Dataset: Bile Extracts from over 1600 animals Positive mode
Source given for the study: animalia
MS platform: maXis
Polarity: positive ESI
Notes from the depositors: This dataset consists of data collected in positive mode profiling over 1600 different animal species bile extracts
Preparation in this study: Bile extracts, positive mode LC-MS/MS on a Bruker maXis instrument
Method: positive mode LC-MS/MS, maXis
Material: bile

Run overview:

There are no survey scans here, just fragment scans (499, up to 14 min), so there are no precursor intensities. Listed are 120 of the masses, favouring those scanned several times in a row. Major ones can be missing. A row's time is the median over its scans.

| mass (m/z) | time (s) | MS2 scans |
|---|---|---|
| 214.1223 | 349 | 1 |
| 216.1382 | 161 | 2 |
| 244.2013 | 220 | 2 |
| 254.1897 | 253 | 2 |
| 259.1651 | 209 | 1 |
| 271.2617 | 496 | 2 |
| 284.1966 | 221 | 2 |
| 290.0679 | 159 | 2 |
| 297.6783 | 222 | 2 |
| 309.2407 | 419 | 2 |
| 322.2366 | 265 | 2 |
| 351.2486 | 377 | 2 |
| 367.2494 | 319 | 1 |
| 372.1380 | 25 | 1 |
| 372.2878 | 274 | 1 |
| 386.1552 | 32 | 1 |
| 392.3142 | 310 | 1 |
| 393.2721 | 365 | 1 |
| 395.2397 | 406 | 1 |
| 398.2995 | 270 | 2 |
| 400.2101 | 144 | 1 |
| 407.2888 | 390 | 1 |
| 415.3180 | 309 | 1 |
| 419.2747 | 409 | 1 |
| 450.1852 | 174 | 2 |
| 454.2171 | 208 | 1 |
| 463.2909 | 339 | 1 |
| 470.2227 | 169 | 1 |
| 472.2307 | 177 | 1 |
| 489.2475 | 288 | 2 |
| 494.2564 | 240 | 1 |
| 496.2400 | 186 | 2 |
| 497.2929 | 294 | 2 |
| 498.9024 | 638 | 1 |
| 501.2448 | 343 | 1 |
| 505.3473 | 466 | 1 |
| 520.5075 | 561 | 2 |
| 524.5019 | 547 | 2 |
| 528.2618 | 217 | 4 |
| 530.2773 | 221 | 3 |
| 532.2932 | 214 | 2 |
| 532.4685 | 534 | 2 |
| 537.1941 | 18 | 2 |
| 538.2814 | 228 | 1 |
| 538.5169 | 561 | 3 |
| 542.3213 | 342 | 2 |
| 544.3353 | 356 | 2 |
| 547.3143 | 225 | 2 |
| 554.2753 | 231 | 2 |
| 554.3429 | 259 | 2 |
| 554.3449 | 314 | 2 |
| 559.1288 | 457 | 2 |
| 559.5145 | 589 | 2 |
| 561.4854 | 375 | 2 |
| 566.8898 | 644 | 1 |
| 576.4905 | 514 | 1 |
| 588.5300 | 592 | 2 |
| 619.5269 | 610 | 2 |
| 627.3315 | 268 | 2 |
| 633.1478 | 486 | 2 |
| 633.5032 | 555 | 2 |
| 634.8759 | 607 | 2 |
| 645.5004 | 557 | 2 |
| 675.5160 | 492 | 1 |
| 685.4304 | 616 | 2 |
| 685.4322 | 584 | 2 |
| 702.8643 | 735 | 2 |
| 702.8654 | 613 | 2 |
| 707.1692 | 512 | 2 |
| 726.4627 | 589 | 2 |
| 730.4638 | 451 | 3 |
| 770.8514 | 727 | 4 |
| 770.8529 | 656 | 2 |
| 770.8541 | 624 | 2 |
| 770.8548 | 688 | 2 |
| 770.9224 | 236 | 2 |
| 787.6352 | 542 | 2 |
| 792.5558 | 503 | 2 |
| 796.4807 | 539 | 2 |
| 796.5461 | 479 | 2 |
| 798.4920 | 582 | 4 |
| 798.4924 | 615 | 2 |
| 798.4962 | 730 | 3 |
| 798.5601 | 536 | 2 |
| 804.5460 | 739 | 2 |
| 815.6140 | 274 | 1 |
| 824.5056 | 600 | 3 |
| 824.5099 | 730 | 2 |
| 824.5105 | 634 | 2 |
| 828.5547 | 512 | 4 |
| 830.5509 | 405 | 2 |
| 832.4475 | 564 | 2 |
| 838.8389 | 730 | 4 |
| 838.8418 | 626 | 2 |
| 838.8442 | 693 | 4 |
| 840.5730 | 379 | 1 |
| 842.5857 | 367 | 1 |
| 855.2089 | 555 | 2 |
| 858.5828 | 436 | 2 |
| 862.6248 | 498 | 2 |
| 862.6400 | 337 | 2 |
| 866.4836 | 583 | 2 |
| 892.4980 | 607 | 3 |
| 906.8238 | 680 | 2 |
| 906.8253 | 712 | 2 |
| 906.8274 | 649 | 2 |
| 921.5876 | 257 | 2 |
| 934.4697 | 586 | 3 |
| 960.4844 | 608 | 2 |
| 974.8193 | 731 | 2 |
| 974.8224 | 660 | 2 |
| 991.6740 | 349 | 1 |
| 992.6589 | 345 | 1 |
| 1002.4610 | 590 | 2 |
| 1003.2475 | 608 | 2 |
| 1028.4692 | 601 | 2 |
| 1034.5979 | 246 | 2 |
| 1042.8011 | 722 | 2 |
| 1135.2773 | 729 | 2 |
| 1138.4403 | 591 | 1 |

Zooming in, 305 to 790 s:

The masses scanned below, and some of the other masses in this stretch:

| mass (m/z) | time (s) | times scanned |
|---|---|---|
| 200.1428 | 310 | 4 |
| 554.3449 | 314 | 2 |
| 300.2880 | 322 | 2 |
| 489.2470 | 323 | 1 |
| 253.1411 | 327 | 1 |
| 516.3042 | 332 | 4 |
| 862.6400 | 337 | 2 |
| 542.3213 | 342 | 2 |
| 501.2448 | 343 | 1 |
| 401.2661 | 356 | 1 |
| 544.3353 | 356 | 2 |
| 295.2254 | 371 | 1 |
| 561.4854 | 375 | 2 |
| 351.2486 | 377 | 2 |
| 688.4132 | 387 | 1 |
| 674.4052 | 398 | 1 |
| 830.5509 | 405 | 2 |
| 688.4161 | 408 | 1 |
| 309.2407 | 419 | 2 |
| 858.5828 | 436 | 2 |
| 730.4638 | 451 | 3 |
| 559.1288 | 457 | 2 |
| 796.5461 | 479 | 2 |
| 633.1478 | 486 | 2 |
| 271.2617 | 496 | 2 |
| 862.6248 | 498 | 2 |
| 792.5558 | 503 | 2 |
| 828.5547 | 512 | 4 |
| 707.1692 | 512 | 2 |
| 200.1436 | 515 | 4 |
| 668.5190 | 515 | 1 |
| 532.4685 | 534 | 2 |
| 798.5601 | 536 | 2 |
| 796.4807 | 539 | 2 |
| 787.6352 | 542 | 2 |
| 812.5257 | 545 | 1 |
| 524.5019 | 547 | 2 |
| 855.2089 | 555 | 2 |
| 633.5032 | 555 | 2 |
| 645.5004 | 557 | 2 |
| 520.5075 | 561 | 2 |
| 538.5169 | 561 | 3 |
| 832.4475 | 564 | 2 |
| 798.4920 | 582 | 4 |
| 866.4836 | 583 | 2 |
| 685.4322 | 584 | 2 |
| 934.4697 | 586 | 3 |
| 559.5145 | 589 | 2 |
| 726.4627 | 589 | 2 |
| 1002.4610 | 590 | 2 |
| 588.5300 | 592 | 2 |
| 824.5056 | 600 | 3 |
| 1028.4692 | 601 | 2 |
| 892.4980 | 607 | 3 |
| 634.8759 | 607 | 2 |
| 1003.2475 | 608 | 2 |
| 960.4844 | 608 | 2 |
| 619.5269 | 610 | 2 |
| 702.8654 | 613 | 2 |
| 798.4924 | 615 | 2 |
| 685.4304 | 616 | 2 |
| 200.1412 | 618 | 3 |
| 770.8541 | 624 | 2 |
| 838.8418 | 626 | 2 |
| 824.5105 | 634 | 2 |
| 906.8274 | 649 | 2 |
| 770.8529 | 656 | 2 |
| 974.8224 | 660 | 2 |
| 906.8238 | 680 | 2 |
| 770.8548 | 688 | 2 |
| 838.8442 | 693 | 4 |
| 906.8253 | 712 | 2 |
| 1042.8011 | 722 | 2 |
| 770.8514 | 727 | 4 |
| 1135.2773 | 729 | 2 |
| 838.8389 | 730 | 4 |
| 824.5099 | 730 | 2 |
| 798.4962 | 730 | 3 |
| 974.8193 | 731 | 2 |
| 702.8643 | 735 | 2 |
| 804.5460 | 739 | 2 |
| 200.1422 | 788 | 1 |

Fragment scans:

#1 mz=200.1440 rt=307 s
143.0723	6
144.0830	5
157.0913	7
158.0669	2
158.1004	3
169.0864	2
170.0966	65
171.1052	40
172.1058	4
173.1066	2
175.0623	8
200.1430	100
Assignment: Ion formula probably C14H18N+. A better scan would help confirm this.
Annotated peaks:
- 200.1430 C14H18N+ precursor
- 170.0966 C12H12N+ loss of C2H6

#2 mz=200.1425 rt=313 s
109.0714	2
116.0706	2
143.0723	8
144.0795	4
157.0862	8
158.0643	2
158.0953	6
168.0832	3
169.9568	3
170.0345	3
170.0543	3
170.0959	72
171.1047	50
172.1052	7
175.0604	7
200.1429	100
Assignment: Ion C14H18N+, likely [M+H]+ of C14H17N; structure open. Class: Quinolines and derivatives.
Annotated peaks:
- 200.1429 C14H18N+ precursor
- 171.1047 C12H13N+•
- 170.0959 C12H12N+ loss of C2H6
- 158.0953 C11H12N+ loss of C3H6
- 143.0723 C10H9N+•

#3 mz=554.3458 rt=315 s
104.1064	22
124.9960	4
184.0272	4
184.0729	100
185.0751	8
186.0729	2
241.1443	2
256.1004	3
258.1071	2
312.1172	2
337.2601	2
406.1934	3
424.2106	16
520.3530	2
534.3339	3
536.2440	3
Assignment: Ion C26H53NO9P+, likely [M+H]+ of C26H52NO9P; structure open. Class: Glycerophospholipids.
Ranked candidates for C26H52NO9P [M+H]+:
- CC(=O)OC(COCCCCCCCCCCCCCCCC(=O)O)COP(=O)([O-])OCC[N+](C)(C)C (0.09)
- not listed (0.91)
Annotated peaks:
- 424.2106 C18H35NO8P+
- 104.1064 C5H14NO+

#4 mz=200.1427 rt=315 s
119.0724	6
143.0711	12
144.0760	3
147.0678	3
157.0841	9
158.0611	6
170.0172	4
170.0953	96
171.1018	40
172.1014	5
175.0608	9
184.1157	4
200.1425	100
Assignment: Ion C14H18N+, likely [M+H]+ of C14H17N; structure open. A better scan would help confirm this.
Annotated peaks:
- 200.1425 C14H18N+ precursor
- 170.0953 C12H12N+ loss of C2H6

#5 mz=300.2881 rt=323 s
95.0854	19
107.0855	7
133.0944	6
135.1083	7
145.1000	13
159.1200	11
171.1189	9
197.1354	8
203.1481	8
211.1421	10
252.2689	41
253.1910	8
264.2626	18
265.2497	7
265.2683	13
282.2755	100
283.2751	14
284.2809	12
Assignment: The ion is C18H38NO2+.

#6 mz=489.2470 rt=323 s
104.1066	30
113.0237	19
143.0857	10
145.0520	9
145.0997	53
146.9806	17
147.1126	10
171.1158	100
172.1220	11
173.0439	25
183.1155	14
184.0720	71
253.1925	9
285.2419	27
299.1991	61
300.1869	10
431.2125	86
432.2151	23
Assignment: Fragments with one fitting formula: 143.0857 C11H11+, 113.0237 C5H5O3+, 104.1066 C5H14NO+. Commonly read as 104.1066 (choline), though other structures fit. No confident formula. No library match.

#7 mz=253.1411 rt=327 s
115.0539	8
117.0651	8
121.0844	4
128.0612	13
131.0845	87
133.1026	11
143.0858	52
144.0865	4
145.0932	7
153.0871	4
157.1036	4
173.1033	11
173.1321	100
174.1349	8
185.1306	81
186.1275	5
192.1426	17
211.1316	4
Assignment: Fragments with one fitting formula: 117.0651 C4H9N2O2+. No confident formula. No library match.

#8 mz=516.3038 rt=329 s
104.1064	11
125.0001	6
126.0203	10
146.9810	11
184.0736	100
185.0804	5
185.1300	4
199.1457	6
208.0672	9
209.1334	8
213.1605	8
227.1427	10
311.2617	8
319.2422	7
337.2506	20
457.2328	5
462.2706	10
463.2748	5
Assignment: Tentatively the lipid LPC 18:4 (C26H46NO7P, [M+H]+). A better scan would help confirm this.
Annotated peaks:
- 457.2328 C23H38O7P+ loss of C3H9N
- 319.2422 C24H31+
- 227.1427 C16H19O+
- 209.1334 C16H17+
- 185.0804 C9H13O4+
- 125.0001 C2H6O4P+
- 104.1064 C5H14NO+

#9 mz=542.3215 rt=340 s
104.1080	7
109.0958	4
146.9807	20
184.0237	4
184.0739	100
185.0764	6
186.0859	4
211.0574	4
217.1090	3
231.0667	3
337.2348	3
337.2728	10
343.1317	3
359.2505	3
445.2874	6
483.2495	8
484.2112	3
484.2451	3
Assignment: Ion formula probably C26H50NNaO7P+.
Annotated peaks:
- 483.2495 C23H41NaO7P+ loss of C3H9N
- 146.9807 C2H5NaO4P+

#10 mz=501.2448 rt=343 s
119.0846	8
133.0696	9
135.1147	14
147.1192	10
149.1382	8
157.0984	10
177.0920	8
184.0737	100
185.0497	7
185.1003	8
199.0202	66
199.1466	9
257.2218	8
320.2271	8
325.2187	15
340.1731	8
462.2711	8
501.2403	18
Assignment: Fragments with one fitting formula: 119.0846 C9H11+. No confident formula. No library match.

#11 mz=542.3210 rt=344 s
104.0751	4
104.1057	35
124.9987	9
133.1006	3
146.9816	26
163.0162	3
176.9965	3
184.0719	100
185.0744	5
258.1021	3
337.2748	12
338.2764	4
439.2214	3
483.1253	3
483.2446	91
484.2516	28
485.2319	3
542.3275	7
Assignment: The ion is C26H50NNaO7P+. Class: Glycerophospholipids.
Annotated peaks:
- 483.2446 C23H41NaO7P+ loss of C3H9N
- 337.2748 C21H37O3+
- 146.9816 C2H5NaO4P+

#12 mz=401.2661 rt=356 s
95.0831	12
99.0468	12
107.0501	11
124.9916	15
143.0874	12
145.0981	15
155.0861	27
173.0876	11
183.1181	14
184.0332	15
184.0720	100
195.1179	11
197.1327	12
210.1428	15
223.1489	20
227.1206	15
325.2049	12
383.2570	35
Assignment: Precursor loses H2O to 383.2570. Fragments with one fitting formula: 155.0861 C12H11+. No confident formula. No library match.

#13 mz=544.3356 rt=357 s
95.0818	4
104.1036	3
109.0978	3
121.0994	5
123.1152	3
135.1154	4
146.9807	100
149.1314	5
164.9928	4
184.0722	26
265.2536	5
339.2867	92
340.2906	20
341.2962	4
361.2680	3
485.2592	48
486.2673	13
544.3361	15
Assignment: Ion C26H52NNaO7P+, likely [M+Na]+ of C26H52NO7P; structure open. Class: Glycerophospholipids.
Annotated peaks:
- 544.3361 C26H52NNaO7P+ precursor
- 265.2536 C18H33O+
- 149.1314 C11H17+
- 146.9807 C2H5NaO4P+

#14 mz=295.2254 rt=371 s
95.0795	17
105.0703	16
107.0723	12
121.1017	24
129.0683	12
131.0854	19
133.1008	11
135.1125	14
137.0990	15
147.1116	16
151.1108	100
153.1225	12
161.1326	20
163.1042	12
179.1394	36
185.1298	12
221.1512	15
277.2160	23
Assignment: The ion is C18H31O3+.
Annotated peaks:
- 277.2160 C18H29O2+ loss of H2O
- 161.1326 C12H17+
- 151.1108 C10H15O+
- 133.1008 C10H13+
- 131.0854 C10H11+
- 121.1017 C9H13+
- 105.0703 C8H9+

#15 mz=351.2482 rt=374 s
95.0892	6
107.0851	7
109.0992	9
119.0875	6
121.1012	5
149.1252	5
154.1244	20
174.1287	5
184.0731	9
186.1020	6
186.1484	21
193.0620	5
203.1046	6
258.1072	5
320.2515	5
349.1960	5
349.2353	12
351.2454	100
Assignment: Fragments with one fitting formula: 121.1012 C9H13+, 107.0851 C8H11+. No confident formula. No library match.

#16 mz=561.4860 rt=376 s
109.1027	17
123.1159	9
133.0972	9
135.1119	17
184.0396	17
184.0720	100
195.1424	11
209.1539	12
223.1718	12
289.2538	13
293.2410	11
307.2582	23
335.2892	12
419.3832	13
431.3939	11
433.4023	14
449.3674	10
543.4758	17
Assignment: Precursor loses H2O to 543.4758. Fragments with one fitting formula: 135.1119 C5H15N2O2+, 123.1159 C9H15+. No confident formula. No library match.

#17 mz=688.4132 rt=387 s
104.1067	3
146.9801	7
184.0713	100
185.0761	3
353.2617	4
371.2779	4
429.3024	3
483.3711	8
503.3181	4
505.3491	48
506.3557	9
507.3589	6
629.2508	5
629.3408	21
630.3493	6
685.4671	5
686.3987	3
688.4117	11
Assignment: The ion is C33H64NNaO10P+.
Annotated peaks:
- 688.4117 C33H64NNaO10P+ precursor
- 629.3408 C30H55NaO10P+ loss of C3H9N
- 506.3557 C24H54NNaO6P+

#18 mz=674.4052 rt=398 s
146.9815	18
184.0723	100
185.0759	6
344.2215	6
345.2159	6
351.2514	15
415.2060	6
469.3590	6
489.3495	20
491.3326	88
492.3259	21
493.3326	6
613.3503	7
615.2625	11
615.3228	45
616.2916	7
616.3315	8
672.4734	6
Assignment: The ion is C32H62NNaO10P+. Class: Glycerophospholipids.
Annotated peaks:
- 615.3228 C29H53NaO10P+ loss of C3H9N
- 613.3503 C30H55NaO9P+ loss of C2H7NO
- 492.3259 C26H47NNaO6+
- 491.3326 C27H48NaO6+
- 489.3495 C30H50O3P+
- 415.2060 C17H36O9P+
- 345.2159 C16H35NaO4P+
- 344.2215 C21H30NO3+
- 146.9815 C2H5NaO4P+

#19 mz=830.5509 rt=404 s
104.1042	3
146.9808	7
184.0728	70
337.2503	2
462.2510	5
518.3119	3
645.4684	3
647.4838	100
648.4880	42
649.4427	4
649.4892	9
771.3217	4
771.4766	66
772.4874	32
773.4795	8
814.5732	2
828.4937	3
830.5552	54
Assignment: Likely the lipid PC 34:1;O3 (C42H82NO11P, [M+Na]+).
Annotated peaks:
- 830.5552 C42H82NNaO11P+ precursor
- 771.4766 C39H73NaO11P+ loss of C3H9N
- 146.9808 C2H5NaO4P+

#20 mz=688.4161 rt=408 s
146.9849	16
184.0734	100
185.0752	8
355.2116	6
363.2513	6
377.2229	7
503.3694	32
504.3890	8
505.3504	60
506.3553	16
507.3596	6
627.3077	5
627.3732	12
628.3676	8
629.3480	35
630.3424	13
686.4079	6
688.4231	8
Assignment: The ion is C33H64NNaO10P+. Class: Glycerophospholipids.
Annotated peaks:
- 688.4231 C33H64NNaO10P+ precursor
- 504.3890 C27H54NO7+
- 355.2116 C19H31O6+
- 146.9849 C4H4O4P+

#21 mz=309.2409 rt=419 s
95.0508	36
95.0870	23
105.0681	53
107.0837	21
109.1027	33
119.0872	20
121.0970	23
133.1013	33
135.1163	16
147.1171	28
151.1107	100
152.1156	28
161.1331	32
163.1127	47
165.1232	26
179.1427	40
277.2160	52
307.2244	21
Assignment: The ion is C19H33O3+. A better scan would help confirm this.

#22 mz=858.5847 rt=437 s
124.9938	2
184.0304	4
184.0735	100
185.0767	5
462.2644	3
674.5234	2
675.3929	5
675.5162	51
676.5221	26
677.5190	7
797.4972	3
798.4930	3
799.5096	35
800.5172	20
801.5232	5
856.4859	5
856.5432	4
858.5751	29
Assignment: Ion C46H85NO11P+, likely [M+H]+ of C46H84NO11P; structure open. A better scan would help confirm this.
Annotated peaks:
- 858.5751 C46H85NO11P+ precursor
- 800.5172 C43H77O11P+•
- 799.5096 C43H76O11P+ loss of C3H9N
- 675.5162 C41H71O7+

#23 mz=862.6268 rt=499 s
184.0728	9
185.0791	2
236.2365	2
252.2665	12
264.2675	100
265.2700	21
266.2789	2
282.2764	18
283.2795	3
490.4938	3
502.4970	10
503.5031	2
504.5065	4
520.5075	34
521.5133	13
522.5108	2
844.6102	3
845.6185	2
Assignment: [M+H]+ of Hex2Cer 18:1;O2/16:0, C46H87NO13; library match, given at the level the spectrum supports.
Annotated peaks:
- 520.5075 C34H66NO2+
- 502.4970 C34H64NO+
- 264.2675 C18H34N+
- 252.2665 C17H34N+

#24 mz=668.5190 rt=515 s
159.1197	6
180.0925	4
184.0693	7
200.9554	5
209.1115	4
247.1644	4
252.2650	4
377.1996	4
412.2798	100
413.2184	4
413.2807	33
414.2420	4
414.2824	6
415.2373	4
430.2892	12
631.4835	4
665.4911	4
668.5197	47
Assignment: Ion formula probably C40H71NNaO5+. This ion alone may not settle the call.
Annotated peaks:
- 668.5197 C40H71NNaO5+ precursor
- 430.2892 C24H41NNaO4+
- 412.2798 C24H39NNaO3+

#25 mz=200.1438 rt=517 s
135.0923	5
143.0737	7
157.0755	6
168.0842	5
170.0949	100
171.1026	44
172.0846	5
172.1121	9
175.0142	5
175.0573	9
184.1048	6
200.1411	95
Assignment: Fragments with one fitting formula: 172.1121 C12H14N+. No confident formula. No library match.

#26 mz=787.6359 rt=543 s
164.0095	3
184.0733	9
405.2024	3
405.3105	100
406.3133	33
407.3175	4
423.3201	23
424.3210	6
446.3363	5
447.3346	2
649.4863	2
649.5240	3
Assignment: The ion is C54H84NaO2+.
Annotated peaks:
- 423.3201 C27H44NaO2+
- 405.3105 C27H42NaO+

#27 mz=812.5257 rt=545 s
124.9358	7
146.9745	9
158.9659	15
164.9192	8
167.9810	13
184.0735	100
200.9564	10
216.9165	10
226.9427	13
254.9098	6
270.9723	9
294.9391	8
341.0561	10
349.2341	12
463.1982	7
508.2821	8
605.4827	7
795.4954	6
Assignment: Level 4: C47H75NO8P+.
Annotated peaks:
- 795.4954 C47H72O8P+ loss of NH3
- 508.2821 C27H43NO6P+
- 341.0561 C18H14O5P+

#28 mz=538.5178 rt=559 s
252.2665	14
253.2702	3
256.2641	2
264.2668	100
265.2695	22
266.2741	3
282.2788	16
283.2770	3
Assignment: [M+H]+ of Cer 18:1;O2/16:0, C34H67NO3 (rule-based lipid annotation).
Annotated peaks:
- 282.2788 C18H36NO+
- 264.2668 C18H34N+
- 252.2665 C17H34N+

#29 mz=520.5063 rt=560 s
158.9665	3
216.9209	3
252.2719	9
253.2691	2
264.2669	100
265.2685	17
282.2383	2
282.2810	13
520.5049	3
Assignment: Elutes with scan 28, and together they fit one molecule, C34H67NO3, as [M+H]+ there and [M+H-H2O]+ here. Lipid: Cer 18:1;O2/16:0 (C34H67NO3, [M+H-H2O]+). Double-bond positions are not determined.
Annotated peaks:
- 520.5049 C34H66NO2+ precursor
- 264.2669 C18H34N+

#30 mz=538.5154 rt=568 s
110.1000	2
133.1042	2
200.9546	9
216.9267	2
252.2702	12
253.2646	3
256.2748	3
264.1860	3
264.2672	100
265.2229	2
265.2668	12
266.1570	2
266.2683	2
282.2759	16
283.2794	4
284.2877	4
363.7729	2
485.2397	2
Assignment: Level 3: Cer 18:1;O2/16:0 | C34H67NO3 | [M+H]+.
Annotated peaks:
- 264.2672 C18H34N+

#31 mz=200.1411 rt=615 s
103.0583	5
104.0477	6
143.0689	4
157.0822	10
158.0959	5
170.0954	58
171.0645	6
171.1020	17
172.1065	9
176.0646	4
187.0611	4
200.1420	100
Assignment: Fragments with one fitting formula: 171.1020 C9H15O3+, 158.0959 C11H12N+. No confident formula. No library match.

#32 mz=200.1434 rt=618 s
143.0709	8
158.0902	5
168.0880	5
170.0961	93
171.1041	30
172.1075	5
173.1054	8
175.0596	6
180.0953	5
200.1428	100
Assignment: Ion formula probably C14H18N+. This spectrum alone may not be enough to confirm it.
Annotated peaks:
- 200.1428 C14H18N+ precursor
- 171.1041 C12H13N+•
- 170.0961 C12H12N+ loss of C2H6

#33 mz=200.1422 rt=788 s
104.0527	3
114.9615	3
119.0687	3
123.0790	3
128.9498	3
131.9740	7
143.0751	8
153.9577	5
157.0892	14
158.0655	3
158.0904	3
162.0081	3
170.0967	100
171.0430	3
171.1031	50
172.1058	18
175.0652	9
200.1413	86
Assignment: Fragments with one fitting formula: 170.0967 C12H12N+. Candidate ion formulas, none certain: C14H18N+, score 0.64. If right, neutral C14H17N, [M+H]+. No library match.

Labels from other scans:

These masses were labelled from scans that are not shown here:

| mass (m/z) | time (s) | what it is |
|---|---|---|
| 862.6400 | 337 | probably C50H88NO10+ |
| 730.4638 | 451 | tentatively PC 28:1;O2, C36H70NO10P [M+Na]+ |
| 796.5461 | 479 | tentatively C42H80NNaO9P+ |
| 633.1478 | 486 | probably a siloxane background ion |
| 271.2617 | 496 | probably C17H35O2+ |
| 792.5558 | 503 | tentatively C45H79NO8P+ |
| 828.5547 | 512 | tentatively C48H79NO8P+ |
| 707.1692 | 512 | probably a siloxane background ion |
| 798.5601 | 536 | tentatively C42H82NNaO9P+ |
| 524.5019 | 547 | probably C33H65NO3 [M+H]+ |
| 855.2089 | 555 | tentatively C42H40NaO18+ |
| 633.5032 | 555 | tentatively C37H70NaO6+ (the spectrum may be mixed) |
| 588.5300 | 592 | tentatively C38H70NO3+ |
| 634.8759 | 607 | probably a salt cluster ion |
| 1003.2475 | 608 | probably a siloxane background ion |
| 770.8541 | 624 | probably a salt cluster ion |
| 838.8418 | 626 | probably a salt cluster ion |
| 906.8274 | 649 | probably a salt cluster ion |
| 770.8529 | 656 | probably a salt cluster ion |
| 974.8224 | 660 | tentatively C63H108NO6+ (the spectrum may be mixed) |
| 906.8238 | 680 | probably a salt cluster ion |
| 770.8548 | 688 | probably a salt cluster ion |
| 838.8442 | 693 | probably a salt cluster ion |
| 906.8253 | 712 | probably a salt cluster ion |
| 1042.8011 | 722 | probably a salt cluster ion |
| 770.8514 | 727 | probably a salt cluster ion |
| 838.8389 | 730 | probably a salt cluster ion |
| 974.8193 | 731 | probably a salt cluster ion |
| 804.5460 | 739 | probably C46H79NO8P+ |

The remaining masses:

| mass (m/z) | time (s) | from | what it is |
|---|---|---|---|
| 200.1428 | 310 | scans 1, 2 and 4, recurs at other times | probably C14H17N [M+H]+ (perhaps background, or a peak's tail) |
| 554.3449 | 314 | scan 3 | probably C26H52NO9P [M+H]+ |
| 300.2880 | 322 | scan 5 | probably C18H38NO2+ |
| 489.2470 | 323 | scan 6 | unlabelled |
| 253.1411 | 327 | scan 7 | unlabelled |
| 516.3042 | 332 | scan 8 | tentatively LPC 18:4, C26H46NO7P [M+H]+ |
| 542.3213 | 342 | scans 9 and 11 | tentatively C26H50NNaO7P+ |
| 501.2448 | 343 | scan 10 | unlabelled |
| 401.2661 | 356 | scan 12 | unlabelled |
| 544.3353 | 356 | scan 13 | probably C26H52NO7P [M+Na]+ |
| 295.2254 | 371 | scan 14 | C18H31O3+ |
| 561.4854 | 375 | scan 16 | unlabelled |
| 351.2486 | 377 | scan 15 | unlabelled |
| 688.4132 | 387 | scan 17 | C33H64NNaO10P+ |
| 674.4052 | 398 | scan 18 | C32H62NNaO10P+ |
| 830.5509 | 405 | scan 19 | likely PC 34:1;O3, C42H82NO11P [M+Na]+ |
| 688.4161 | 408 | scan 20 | C33H64NNaO10P+ |
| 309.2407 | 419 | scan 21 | probably C19H33O3+ |
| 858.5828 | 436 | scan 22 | probably C46H84NO11P [M+H]+ |
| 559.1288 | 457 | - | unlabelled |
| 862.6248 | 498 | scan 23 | putatively Hex2Cer 18:1;O2/16:0, C46H87NO13 [M+H]+ |
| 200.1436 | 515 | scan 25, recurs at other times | unlabelled (perhaps background, or a peak's tail) |
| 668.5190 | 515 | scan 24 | tentatively C40H71NNaO5+ |
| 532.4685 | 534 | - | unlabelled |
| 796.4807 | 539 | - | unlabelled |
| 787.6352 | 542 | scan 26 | C54H84NaO2+ |
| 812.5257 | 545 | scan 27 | C47H75NO8P+ |
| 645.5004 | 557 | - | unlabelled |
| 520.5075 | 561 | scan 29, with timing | probably [M+H-H2O]+ of the molecule that gives 538.5169 (Cer 18:1;O2/16:0) |
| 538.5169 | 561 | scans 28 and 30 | Cer 18:1;O2/16:0, C34H67NO3 [M+H]+ |
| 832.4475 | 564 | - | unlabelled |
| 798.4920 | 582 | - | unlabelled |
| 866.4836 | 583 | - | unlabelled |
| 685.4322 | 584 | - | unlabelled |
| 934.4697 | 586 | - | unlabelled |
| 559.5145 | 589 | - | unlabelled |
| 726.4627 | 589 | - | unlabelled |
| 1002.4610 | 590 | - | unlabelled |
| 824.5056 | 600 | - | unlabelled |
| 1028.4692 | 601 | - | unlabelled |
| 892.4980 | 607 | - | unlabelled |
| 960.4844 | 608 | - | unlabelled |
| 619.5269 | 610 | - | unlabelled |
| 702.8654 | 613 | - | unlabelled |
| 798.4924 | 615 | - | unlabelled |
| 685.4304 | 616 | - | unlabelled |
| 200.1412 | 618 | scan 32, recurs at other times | tentatively C14H18N+ (perhaps background, or a peak's tail) |
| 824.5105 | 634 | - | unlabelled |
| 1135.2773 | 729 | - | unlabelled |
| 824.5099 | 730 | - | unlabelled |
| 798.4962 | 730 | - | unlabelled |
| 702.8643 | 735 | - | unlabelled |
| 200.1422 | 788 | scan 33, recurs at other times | unlabelled (perhaps background, or a peak's tail) |

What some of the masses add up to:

- At 561 s, 2 masses probably come from one molecule, Cer 18:1;O2/16:0 (C34H67NO3): 538.5169 [M+H]+ and 520.5075 [M+H-H2O]+.